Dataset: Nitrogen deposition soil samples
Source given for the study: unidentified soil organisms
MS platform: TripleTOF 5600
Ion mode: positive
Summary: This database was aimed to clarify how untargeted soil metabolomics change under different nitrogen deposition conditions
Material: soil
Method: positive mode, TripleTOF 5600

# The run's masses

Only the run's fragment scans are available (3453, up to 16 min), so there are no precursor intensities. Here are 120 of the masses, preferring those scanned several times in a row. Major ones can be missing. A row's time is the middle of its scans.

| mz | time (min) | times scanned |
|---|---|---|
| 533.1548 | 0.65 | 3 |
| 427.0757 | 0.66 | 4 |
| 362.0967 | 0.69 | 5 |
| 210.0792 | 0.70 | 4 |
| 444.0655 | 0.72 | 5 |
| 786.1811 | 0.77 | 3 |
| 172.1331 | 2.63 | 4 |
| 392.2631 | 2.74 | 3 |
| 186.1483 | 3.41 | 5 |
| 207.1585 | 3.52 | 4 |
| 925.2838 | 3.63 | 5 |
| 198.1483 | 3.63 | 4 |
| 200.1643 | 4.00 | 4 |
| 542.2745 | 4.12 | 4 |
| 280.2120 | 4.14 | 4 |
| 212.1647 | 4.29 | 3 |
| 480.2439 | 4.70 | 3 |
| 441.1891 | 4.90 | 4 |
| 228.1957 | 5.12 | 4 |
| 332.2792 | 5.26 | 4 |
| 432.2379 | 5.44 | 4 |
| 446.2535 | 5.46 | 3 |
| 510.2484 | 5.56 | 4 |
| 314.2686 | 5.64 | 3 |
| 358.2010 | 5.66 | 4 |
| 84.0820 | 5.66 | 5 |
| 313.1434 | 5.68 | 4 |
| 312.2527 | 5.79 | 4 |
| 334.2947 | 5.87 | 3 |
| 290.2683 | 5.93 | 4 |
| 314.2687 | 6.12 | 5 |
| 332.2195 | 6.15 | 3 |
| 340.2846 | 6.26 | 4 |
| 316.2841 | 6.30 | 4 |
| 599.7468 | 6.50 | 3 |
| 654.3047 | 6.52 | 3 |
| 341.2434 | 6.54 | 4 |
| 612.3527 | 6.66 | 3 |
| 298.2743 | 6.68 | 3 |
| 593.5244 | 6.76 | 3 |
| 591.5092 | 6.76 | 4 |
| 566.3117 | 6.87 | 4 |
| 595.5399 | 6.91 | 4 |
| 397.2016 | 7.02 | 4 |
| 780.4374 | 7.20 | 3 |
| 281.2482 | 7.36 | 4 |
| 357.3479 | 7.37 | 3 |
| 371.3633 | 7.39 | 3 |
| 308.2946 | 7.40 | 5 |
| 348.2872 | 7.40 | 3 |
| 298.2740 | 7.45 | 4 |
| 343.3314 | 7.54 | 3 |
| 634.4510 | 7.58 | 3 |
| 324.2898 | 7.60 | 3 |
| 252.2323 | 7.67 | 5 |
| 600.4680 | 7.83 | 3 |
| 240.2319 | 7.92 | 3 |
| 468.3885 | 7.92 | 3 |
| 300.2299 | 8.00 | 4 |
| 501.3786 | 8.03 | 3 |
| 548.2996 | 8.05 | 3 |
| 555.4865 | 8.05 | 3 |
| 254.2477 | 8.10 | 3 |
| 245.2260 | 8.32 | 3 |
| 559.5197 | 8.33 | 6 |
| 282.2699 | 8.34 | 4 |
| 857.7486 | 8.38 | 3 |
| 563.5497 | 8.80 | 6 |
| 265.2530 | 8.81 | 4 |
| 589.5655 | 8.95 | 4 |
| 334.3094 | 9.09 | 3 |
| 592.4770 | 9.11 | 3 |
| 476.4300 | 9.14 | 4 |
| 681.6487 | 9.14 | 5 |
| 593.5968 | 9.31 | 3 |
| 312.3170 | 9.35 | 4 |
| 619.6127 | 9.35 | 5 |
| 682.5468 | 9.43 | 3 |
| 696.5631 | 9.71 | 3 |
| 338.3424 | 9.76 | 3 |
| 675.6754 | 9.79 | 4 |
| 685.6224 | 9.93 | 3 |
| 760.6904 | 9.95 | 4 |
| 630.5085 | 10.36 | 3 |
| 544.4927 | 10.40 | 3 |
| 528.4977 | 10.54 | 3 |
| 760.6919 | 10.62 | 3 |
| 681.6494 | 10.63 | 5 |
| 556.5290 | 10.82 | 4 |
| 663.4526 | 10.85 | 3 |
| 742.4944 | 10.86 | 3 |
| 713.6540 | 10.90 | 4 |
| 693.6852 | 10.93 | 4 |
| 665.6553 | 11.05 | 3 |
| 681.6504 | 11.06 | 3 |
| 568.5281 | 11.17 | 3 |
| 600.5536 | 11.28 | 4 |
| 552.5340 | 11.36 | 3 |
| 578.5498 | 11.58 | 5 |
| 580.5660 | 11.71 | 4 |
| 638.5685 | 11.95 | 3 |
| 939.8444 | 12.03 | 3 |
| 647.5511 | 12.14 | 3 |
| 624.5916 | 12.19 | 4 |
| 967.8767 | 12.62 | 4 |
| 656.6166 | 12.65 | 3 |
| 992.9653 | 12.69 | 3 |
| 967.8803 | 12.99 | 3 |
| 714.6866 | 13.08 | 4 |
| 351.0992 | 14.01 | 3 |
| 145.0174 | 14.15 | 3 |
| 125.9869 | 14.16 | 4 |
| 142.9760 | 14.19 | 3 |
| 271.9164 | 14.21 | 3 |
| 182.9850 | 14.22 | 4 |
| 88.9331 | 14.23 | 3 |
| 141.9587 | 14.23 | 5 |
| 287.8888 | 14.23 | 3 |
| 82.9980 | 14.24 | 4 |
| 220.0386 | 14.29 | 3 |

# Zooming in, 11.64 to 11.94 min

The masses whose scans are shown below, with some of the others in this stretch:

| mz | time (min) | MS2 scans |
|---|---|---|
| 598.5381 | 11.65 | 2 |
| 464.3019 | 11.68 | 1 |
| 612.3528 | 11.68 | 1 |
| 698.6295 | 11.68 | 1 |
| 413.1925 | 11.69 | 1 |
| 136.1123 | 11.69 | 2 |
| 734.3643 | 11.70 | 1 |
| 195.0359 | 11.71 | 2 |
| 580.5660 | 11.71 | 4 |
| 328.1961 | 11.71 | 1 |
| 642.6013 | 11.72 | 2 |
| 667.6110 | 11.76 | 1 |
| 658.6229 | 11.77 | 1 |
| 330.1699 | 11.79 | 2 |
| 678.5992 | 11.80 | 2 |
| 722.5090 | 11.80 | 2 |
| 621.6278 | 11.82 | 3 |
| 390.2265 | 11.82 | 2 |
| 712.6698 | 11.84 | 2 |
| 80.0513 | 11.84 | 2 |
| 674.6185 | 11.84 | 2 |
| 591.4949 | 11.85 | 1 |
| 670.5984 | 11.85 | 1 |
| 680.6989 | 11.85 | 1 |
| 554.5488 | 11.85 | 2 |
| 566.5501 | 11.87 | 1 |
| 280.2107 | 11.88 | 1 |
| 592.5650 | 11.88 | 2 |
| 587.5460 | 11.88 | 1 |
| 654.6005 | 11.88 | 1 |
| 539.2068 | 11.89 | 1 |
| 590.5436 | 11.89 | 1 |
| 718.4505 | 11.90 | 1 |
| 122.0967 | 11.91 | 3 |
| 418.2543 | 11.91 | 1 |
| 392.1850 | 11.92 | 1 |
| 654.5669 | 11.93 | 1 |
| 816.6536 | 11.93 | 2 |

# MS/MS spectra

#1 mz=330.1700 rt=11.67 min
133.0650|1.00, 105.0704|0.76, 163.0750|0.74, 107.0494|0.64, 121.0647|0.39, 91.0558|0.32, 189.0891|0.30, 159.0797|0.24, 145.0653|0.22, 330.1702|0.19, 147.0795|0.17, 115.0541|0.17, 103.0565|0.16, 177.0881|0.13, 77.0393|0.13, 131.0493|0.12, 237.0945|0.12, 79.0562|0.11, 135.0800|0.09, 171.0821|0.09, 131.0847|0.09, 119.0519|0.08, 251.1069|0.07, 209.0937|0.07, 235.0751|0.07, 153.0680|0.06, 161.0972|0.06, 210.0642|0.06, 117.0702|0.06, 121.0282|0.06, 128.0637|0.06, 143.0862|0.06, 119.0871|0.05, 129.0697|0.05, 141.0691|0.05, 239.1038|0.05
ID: C19H20O4, [M+NH4]+: 2,2`-{Methylenebis[(4,1-phenylene)oxymethylene]}bis(oxirane) or an isomer (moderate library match). c1cc(Cc2ccc(OCC3CO3)cc2)ccc1OCC1CO1

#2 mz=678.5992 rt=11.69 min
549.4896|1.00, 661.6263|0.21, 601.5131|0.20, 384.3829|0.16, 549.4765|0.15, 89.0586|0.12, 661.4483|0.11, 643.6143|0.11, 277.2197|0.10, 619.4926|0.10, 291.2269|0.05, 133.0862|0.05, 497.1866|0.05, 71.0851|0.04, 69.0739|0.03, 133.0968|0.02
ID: Tentatively the lipid Cer 42:3;O4 (C42H79NO5, [M+H]+). This scan alone may not settle the call.

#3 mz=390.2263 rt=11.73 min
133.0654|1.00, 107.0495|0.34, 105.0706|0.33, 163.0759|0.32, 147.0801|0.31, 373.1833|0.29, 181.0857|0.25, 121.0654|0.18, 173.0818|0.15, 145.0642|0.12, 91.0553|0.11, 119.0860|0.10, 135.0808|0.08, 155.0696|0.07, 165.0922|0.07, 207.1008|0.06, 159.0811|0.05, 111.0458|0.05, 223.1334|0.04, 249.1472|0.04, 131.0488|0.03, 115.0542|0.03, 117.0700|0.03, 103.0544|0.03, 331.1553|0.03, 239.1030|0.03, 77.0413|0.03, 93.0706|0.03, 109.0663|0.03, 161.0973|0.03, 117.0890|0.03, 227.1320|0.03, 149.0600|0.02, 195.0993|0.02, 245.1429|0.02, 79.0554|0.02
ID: Composition C22H32NO5+; not identified further.

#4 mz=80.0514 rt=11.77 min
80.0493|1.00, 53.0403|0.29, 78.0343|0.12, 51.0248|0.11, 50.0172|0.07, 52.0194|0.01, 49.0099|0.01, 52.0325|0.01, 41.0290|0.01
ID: Composition C5H6N+; not identified further.

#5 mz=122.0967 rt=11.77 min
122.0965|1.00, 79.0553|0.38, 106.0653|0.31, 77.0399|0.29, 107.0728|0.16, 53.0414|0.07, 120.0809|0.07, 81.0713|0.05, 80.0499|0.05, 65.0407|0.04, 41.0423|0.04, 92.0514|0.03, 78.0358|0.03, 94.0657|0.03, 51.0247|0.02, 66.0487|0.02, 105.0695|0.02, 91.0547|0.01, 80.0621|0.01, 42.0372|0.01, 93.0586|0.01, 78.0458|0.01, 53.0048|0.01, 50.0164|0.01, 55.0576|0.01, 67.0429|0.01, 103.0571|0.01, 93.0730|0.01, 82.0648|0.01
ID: Ion formula probably C8H12N+. This spectrum alone may not be enough to confirm it.

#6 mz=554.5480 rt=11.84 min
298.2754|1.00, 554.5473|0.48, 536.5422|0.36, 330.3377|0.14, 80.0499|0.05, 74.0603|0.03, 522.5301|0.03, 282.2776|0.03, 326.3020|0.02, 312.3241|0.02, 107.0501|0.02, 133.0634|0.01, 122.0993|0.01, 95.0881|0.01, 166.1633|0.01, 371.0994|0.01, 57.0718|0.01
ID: Ion C35H72NO3+, likely [M+H]+ of C35H71NO3; structure open.

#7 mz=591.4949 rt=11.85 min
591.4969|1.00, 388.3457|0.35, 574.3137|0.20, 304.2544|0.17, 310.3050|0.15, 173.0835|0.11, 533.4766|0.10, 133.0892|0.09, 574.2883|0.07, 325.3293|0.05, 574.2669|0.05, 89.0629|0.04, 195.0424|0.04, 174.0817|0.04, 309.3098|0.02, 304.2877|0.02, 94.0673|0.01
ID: Ion formula probably C35H68NaO5+. This ion alone may not settle the call.

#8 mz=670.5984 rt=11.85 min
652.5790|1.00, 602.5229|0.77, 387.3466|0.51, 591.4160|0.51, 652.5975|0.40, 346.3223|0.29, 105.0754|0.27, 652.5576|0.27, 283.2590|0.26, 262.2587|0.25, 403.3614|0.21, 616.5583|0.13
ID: Ion formula probably C40H80NO6+.

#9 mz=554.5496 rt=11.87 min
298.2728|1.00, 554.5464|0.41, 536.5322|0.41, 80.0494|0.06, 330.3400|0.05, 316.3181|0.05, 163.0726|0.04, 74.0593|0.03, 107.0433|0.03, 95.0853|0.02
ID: Ion C35H72NO3+, likely [M+H]+ of C35H71NO3; structure open.

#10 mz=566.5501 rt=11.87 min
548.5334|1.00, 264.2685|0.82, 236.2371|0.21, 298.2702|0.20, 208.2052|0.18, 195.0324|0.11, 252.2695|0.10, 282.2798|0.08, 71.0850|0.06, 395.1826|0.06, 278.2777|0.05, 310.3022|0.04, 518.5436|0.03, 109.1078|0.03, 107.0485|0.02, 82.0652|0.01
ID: Lipid: Cer 18:1;O2/18:0 (C36H71NO3, [M+H]+). Double-bond positions are not determined.

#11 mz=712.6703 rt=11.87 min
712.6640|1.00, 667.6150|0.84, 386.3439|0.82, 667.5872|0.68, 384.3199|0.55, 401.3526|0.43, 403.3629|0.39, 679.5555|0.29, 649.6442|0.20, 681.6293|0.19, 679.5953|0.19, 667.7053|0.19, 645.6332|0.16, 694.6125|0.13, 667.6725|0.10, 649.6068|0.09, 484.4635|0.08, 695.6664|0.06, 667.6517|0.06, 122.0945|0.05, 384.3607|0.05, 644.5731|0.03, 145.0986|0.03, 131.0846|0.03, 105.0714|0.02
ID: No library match. No confident formula. Mass differences fit CH5N to 681.6293, C2H7N to 667.6150.

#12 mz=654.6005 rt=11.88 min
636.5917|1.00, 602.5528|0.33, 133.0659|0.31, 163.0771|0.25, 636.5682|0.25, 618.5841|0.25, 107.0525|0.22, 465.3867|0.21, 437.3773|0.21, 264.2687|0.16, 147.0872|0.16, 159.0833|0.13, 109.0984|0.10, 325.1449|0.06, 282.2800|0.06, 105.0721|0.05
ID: Tentatively the lipid Cer 40:1;O4 (C40H79NO5, [M+H]+).

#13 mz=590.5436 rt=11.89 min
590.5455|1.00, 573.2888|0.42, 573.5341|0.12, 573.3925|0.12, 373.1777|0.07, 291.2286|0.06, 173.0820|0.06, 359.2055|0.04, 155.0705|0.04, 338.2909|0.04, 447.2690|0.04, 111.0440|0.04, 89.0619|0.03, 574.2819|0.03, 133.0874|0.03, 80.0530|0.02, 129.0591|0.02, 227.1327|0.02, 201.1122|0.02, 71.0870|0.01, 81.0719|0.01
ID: Ion formula probably C36H73NNaO3+. This ion alone may not settle the call.

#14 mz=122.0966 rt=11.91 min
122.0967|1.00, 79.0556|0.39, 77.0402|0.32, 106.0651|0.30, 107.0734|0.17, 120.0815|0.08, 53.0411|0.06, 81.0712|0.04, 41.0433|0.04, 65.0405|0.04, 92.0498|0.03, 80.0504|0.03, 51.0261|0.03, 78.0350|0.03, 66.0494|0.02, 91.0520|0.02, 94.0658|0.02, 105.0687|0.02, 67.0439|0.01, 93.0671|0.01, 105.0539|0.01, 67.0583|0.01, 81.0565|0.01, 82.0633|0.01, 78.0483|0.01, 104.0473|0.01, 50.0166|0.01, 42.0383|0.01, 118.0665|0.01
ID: Ion formula probably C8H12N+. This spectrum alone may not be enough to confirm it.

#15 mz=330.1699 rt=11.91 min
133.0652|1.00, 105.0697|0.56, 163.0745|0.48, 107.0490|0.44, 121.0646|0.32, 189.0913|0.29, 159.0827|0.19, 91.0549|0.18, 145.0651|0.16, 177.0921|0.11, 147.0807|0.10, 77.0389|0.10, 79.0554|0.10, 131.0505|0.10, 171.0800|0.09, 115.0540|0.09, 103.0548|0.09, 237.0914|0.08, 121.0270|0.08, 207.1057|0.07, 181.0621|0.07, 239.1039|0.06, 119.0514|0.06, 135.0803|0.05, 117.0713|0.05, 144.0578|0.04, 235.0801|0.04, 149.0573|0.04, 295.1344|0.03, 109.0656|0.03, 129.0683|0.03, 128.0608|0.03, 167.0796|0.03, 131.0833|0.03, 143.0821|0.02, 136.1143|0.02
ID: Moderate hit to 2,2`-{Methylenebis[(4,1-phenylene)oxymethylene]}bis(oxirane), c1cc(OCC2CO2)ccc1Cc1ccc(OCC2CO2)cc1; C19H20O4 as [M+NH4]+. The formula is firmer than the structure.

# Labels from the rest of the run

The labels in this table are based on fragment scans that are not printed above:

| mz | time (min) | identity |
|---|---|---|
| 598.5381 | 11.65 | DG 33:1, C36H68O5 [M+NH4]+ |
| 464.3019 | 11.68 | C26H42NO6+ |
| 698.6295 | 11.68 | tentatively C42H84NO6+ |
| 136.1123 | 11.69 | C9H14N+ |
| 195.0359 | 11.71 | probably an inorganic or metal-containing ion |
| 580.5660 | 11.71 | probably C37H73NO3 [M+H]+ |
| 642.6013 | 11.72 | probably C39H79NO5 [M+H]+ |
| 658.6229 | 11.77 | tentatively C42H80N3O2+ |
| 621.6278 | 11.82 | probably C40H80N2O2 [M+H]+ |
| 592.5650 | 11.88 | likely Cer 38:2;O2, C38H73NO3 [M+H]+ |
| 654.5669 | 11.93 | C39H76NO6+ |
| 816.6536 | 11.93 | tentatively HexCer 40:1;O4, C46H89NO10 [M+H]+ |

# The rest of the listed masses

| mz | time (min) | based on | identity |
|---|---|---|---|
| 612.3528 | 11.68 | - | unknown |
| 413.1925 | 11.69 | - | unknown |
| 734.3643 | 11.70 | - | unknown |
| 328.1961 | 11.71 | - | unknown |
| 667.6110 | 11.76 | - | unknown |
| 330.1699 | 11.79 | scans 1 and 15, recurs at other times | tentatively 2,2`-{Methylenebis[(4,1-phenylene)oxymethylene]}bis(oxirane) or an isomer, C19H20O4 [M+NH4]+, usually a lab contaminant (perhaps background, or a peak's tail) |
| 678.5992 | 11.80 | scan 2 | tentatively Cer 42:3;O4, C42H79NO5 [M+H]+ |
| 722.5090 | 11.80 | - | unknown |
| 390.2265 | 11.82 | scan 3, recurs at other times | C22H32NO5+ (perhaps background, or a peak's tail) |
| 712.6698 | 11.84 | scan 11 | unknown |
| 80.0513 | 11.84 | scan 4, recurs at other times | probably C5H6N+ (perhaps background, or a peak's tail) |
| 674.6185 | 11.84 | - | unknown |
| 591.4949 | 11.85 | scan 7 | tentatively C35H68NaO5+ |
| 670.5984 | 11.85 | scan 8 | tentatively C40H80NO6+ |
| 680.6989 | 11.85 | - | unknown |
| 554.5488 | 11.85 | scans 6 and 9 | probably C35H71NO3 [M+H]+ |
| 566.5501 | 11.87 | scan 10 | Cer 18:1;O2/18:0, C36H71NO3 [M+H]+ |
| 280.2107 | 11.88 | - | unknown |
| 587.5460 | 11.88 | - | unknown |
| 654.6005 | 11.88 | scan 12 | tentatively Cer 40:1;O4, C40H79NO5 [M+H]+ |
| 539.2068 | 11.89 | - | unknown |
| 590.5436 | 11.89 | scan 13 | tentatively C36H73NNaO3+ |
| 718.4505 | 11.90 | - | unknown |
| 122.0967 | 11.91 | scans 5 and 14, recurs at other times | tentatively C8H12N+ (perhaps background, or a peak's tail) |
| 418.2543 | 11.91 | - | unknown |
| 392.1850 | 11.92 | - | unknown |